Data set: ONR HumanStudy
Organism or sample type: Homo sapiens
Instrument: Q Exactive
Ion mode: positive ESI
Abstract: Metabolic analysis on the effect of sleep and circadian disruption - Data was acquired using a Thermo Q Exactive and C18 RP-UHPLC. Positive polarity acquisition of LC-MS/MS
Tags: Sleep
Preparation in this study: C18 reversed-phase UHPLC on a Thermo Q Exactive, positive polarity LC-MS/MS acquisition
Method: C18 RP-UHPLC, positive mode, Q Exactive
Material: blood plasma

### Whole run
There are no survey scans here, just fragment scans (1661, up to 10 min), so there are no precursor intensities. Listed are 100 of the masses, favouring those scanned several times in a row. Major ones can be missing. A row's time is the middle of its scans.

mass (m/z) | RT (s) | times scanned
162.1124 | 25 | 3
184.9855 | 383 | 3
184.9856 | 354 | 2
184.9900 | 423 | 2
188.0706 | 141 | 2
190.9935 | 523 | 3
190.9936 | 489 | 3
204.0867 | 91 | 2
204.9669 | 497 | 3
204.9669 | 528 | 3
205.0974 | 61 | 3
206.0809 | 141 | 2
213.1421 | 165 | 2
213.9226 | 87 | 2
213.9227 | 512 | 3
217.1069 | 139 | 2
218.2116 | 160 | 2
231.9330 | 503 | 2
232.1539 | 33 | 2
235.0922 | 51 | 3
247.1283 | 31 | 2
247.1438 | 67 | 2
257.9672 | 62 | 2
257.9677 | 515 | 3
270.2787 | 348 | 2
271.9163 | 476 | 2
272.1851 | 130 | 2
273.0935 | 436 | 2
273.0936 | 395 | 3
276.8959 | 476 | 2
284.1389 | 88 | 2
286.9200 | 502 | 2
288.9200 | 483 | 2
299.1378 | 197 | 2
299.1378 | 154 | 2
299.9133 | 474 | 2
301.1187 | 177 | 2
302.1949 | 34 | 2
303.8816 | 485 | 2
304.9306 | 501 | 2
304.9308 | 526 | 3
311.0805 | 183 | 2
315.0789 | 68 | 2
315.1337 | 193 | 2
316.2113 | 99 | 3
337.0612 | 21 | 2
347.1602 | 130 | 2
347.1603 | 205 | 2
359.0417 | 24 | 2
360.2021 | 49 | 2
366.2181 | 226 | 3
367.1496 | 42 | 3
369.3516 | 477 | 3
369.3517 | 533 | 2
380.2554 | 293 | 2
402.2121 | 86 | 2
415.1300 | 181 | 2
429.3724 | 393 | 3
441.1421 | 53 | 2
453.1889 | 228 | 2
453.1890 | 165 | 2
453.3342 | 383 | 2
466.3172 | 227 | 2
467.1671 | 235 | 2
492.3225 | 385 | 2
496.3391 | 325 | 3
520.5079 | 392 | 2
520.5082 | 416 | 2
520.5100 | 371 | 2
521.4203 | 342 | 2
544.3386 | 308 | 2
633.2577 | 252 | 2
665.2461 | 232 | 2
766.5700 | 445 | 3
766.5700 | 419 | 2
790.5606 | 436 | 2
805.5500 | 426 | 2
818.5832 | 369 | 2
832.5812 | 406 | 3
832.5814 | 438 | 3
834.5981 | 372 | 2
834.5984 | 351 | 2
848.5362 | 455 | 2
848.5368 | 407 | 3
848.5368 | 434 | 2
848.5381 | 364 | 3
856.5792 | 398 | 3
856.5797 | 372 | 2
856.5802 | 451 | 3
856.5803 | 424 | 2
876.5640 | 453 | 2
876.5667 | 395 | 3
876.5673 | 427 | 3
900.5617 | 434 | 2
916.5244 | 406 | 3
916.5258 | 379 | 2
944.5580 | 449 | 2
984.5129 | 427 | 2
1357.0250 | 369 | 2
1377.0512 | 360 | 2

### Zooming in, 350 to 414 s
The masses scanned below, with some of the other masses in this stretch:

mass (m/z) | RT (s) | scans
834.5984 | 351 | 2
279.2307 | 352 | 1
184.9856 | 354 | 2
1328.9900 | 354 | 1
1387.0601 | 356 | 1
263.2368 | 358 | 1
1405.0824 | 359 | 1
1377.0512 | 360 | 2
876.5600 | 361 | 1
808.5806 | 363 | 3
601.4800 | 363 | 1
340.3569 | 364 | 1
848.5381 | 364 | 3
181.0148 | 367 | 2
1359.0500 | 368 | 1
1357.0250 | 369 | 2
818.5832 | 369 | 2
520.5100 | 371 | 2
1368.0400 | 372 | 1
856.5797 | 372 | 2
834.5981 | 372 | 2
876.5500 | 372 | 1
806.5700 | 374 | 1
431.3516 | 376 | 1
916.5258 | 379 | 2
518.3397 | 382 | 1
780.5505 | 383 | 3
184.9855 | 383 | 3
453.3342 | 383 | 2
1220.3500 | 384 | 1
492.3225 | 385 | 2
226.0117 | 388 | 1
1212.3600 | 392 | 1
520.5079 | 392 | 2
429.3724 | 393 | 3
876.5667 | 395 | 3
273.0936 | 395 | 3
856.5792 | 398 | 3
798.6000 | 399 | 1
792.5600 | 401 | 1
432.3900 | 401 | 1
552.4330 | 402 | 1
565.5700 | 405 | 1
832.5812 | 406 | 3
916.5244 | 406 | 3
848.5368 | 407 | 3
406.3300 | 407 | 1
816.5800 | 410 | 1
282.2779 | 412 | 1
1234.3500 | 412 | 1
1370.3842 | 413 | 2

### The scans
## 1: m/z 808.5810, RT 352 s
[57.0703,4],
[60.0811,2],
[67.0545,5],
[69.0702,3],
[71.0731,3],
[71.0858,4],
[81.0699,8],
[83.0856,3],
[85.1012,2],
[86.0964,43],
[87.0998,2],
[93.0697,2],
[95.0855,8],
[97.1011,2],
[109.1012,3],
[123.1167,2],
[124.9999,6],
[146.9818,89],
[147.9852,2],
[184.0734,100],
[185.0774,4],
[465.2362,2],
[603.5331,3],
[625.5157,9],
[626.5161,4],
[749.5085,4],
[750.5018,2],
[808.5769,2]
Best ion formula, uncertain: C44H84NNaO8P+.
Assigned peaks:
- 57.0703: C4H9+
- 67.0545: C5H7+
- 81.0699: C6H9+
- 86.0964: C5H12N+
- 95.0855: C7H11+
- 146.9818: C2H5NaO4P+
- 808.5769: C44H84NNaO8P+ precursor

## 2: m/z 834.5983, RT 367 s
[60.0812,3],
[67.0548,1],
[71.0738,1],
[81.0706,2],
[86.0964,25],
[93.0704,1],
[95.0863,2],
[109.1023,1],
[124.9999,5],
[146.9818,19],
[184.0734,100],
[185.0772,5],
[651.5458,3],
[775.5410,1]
[M+H]+ of PC 40:6, C48H84NO8P.
Assigned peaks:
- 86.0964: C5H12N+
- 124.9999: C2H6O4P+
- 184.0734: C5H15NO4P+

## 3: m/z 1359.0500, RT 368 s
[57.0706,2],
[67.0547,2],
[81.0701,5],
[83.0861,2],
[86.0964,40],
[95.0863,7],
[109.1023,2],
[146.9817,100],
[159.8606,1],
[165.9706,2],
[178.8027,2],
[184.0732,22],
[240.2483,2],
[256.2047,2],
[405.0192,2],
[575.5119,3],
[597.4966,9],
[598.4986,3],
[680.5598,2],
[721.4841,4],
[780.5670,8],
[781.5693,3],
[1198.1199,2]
Low-mass fragments fit 95.0863 C7H11+, 86.0964 C5H12N+.

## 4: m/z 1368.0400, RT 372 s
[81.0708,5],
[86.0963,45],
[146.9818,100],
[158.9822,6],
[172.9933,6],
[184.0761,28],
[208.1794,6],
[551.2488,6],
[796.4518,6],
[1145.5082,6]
Low-mass fragments fit 86.0963 C5H12N+, 81.0708 C6H9+.

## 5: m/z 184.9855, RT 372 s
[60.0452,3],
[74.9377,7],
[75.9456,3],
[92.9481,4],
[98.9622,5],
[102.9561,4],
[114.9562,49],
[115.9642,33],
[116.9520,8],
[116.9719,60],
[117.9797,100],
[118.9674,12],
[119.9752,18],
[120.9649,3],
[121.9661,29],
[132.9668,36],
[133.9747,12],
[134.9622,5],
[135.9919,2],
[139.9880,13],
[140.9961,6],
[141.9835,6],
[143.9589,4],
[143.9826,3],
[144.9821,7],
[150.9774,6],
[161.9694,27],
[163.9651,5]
Reads as inorganic or metal-containing ion.

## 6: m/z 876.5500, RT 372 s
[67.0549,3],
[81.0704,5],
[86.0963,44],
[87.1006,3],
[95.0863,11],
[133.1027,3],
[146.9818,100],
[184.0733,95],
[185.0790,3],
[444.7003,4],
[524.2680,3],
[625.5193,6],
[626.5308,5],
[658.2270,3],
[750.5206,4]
Best ion formula, uncertain: C50H80NNaO8P+. Likely class: Glycerophospholipids. Another ion of the same compound would help confirm this.
Assigned peaks:
- 81.0704: C6H9+
- 86.0963: C5H12N+
- 95.0863: C7H11+
- 146.9818: C2H5NaO4P+

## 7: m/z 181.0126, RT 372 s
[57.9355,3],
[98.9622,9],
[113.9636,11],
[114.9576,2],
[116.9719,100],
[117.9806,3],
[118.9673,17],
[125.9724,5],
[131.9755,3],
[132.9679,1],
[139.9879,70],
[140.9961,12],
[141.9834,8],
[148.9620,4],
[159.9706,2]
Reads as inorganic or metal-containing ion.

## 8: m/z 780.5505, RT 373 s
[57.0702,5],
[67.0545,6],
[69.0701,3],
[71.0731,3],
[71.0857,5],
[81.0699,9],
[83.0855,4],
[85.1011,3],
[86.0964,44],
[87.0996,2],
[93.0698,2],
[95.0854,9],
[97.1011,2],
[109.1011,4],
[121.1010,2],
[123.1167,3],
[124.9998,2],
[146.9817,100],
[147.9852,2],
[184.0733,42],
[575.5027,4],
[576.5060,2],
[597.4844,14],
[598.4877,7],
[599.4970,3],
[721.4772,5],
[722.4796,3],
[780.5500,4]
Ion C42H80NNaO8P+, likely [M+Na]+ of C42H80NO8P; structure open. Likely class: Glycerophospholipids.
Assigned peaks:
- 57.0702: C4H9+
- 67.0545: C5H7+
- 71.0857: C5H11+
- 81.0699: C6H9+
- 86.0964: C5H12N+
- 95.0854: C7H11+
- 146.9817: C2H5NaO4P+
- 721.4772: C39H71NaO8P+ (loss of C3H9N)
- 780.5500: C42H80NNaO8P+ precursor

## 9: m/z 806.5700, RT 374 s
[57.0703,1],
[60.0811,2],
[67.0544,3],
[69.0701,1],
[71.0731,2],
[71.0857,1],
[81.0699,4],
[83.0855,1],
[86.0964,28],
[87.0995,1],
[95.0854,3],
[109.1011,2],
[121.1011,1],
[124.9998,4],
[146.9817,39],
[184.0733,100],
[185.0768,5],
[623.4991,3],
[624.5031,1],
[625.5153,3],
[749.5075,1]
Best ion formula, uncertain: C44H82NNaO8P+.
Assigned peaks:
- 86.0964: C5H12N+
- 146.9817: C2H5NaO4P+

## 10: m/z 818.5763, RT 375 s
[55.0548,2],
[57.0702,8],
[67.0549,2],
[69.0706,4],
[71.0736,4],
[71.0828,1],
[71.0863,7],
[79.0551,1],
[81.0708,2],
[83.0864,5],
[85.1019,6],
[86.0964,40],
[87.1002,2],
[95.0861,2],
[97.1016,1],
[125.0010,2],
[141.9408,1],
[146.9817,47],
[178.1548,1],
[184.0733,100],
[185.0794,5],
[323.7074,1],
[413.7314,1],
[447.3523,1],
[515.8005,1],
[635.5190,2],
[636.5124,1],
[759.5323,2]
Low-mass fragments fit 86.0964 C5H12N+, 85.1019 C6H13+, 83.0864 C6H11+, 71.0863 C5H11+, 57.0702 C4H9+.

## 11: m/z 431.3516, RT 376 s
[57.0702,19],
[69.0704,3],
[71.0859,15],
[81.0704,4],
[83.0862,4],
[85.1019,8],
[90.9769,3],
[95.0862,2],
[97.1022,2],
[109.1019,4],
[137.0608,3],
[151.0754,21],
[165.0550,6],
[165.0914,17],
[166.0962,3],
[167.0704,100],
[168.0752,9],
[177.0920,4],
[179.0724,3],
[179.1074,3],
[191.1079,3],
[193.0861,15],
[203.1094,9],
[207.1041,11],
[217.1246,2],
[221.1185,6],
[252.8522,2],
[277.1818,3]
Ion C28H47O3+, likely [M+H]+ of C28H46O3; structure open.
Ranked candidates for C28H46O3 [M+H]+:
- CC(=CCC1=C(O)C(C)=C(C)C(=O)C1=O)CCCC(C)CCCC(C)CCCC(C)C 0.25
- CC1=C(C)C2=C(CCC(C)(CCCC(C)CCCC(C)CCCC(C)C)O2)C(=O)C1=O 0.19
- 2-hexadecyl-2,7,8-trimethyl-3,4-dihydrochromene-5,6-dione, CCCCCCCCCCCCCCCCC1(C)CCC2=C(O1)C(C)=C(C)C(=O)C2=O 0.03
- other 0.53
Assigned peaks:
- 57.0702: C4H9+
- 71.0859: C5H11+
- 85.1019: C6H13+
- 109.1019: C8H13+
- 151.0754: C9H11O2+
- 165.0550: C9H9O3+
- 165.0914: C10H13O2+
- 167.0704: C9H11O3+
- 177.0920: C11H13O2+
- 193.0861: C11H13O3+
- 221.1185: C13H17O3+

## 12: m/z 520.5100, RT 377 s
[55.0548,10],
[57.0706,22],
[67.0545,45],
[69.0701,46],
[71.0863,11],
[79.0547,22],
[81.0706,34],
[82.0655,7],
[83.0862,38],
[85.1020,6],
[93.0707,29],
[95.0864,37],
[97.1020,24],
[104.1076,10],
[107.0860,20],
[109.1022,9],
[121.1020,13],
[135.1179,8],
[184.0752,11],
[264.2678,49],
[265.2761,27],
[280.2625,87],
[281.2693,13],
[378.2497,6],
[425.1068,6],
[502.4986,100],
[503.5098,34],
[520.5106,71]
Cer 18:1;O2/16:0, C34H67NO3, [M+H-H2O]+; ceramide by its class-specific fragments.
Assigned peaks:
- 55.0548: C4H7+
- 57.0706: C4H9+
- 67.0545: C5H7+
- 69.0701: C5H9+
- 71.0863: C5H11+
- 79.0547: C6H7+
- 81.0706: C6H9+
- 82.0655: C5H8N+
- 83.0862: C6H11+
- 85.1020: C6H13+
- 93.0707: C7H9+
- 95.0864: C7H11+
- 97.1020: C7H13+
- 107.0860: C8H11+
- 109.1022: C8H13+
- 121.1020: C9H13+
- 135.1179: C10H15+
- 264.2678: C18H34N+
- 280.2625: C18H34NO+
- 502.4986: C34H64NO+ (loss of H2O)
- 520.5106: C34H66NO2+ precursor

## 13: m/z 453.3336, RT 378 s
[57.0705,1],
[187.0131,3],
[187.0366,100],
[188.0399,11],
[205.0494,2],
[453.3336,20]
Best ion formula, uncertain: C28H46NaO3+.
Ranked candidates for C28H46O3 [M+Na]+:
- Cc1c(O)cc2c(c1C=O)OC(C)(CCCC(C)CCCC(C)CCCC(C)C)CC2 0.11
- Cc1cc(O)c(C=O)c2c1OC(C)(CCCC(C)CCCC(C)CCCC(C)C)CC2 0.10
- CC(=O)c1c(O)ccc2c1OC(C)(CCCC(C)CCCC(C)CCCC(C)C)CC2 0.06
- CC(=O)c1cc2c(cc1O)OC(C)(CCCC(C)CCCC(C)CCCC(C)C)CC2 0.04
- other 0.69
Assigned peaks:
- 187.0366: C9H8NaO3+
- 453.3336: C28H46NaO3+ precursor

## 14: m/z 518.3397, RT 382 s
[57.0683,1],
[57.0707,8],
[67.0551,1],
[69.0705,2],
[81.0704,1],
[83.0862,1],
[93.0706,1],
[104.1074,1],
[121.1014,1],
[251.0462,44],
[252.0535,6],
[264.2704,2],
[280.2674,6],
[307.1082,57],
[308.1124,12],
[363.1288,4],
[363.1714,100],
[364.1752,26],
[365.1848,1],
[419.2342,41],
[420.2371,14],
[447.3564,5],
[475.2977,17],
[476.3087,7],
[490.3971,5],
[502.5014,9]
Best ion formula, uncertain: C30H49NO4P+.
Assigned peaks:
- 57.0707: C4H9+
- 251.0462: C12H12O4P+
- 307.1082: C16H20O4P+
- 363.1714: C20H28O4P+
- 419.2342: C24H36O4P+ (loss of C6H13N)
- 475.2977: C28H44O4P+ (loss of C2H5N)

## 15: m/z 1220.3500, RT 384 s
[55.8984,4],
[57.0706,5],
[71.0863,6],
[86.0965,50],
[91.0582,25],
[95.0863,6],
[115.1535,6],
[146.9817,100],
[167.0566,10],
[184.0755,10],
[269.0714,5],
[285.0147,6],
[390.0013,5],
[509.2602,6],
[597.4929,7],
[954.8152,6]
Reads as siloxane background ion. This scan alone may not settle the call.

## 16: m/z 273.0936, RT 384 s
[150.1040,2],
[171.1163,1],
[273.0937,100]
Best ion formula, uncertain: C10H18NaO7+. Another ion of the same compound would help confirm this.

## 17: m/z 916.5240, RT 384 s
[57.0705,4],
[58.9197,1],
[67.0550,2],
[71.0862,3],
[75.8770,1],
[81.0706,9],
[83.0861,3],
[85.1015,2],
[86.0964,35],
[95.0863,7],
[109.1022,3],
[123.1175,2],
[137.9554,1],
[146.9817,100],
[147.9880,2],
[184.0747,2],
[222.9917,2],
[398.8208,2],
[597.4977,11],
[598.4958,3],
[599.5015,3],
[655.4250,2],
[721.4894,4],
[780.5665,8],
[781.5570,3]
Low-mass fragments fit 95.0863 C7H11+, 86.0964 C5H12N+, 81.0706 C6H9+.

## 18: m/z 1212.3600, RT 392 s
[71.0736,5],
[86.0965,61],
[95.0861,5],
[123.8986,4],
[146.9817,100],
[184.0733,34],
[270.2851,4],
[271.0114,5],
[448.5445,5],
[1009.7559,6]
Low-mass fragments fit 95.0861 C7H11+, 86.0965 C5H12N+.

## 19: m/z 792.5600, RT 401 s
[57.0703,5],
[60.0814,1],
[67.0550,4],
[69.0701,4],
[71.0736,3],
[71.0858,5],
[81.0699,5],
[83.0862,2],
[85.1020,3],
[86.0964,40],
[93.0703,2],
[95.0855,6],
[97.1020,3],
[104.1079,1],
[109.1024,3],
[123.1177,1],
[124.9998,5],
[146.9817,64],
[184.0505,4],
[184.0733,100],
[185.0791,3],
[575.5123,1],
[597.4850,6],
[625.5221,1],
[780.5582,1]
Low-mass fragments fit 95.0855 C7H11+, 86.0964 C5H12N+, 71.0858 C5H11+, 57.0703 C4H9+.

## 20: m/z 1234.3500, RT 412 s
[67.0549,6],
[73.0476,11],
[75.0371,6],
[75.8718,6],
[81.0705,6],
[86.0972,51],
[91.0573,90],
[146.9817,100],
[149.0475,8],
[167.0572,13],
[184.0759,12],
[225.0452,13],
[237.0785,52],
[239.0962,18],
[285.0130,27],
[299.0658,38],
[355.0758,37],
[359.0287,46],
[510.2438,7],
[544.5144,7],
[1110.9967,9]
Low-mass fragments fit 86.0972 C5H12N+, 81.0705 C6H9+, 67.0549 C5H7+.

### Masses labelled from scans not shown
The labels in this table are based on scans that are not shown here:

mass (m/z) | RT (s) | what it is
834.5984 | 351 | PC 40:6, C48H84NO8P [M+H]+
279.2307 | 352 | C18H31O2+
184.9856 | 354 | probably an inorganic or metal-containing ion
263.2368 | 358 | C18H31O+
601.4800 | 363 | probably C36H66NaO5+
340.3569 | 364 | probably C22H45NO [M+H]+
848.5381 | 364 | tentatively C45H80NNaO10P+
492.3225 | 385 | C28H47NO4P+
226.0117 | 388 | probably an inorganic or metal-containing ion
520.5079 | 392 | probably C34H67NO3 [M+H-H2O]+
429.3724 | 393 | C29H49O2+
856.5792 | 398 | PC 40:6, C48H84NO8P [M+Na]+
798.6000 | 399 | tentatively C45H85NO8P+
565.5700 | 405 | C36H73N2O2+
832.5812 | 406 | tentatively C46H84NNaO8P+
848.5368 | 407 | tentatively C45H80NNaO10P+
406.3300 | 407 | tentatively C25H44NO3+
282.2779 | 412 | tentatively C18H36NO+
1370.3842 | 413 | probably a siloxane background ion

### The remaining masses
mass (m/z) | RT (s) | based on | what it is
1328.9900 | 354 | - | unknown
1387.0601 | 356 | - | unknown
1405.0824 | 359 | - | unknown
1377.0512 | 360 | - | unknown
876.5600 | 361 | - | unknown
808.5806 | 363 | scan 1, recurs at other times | tentatively C44H84NNaO8P+ (perhaps background, or a peak's tail)
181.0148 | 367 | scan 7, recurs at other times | probably an inorganic or metal-containing ion (perhaps background, or a peak's tail)
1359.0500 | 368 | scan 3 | unknown
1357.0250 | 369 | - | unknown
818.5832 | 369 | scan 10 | unknown
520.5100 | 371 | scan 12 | Cer 18:1;O2/16:0, C34H67NO3 [M+H-H2O]+
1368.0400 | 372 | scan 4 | unknown
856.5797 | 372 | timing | probably [M+Na]+ of the molecule that gives 834.5981 (PC 40:6)
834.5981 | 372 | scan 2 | PC 40:6, C48H84NO8P [M+H]+
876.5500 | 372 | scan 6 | tentatively C50H80NNaO8P+
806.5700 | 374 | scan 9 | tentatively C44H82NNaO8P+
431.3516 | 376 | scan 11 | probably C28H46O3 [M+H]+
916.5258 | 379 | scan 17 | unknown
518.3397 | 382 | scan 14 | tentatively C30H49NO4P+
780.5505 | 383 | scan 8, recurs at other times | probably C42H80NO8P [M+Na]+ (perhaps background, or a peak's tail)
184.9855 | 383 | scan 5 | probably an inorganic or metal-containing ion
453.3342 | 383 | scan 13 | tentatively C28H46NaO3+
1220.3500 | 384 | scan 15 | probably a siloxane background ion
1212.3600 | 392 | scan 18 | unknown
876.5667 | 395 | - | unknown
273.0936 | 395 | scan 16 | tentatively C10H18NaO7+
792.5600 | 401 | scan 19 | unknown
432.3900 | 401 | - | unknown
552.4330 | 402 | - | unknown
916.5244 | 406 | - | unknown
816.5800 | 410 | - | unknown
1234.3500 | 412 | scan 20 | unknown

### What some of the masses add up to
- At 372 s, 2 masses probably come from one molecule, PC 40:6 (C48H84NO8P): 834.5981 [M+H]+ and 856.5797 [M+Na]+.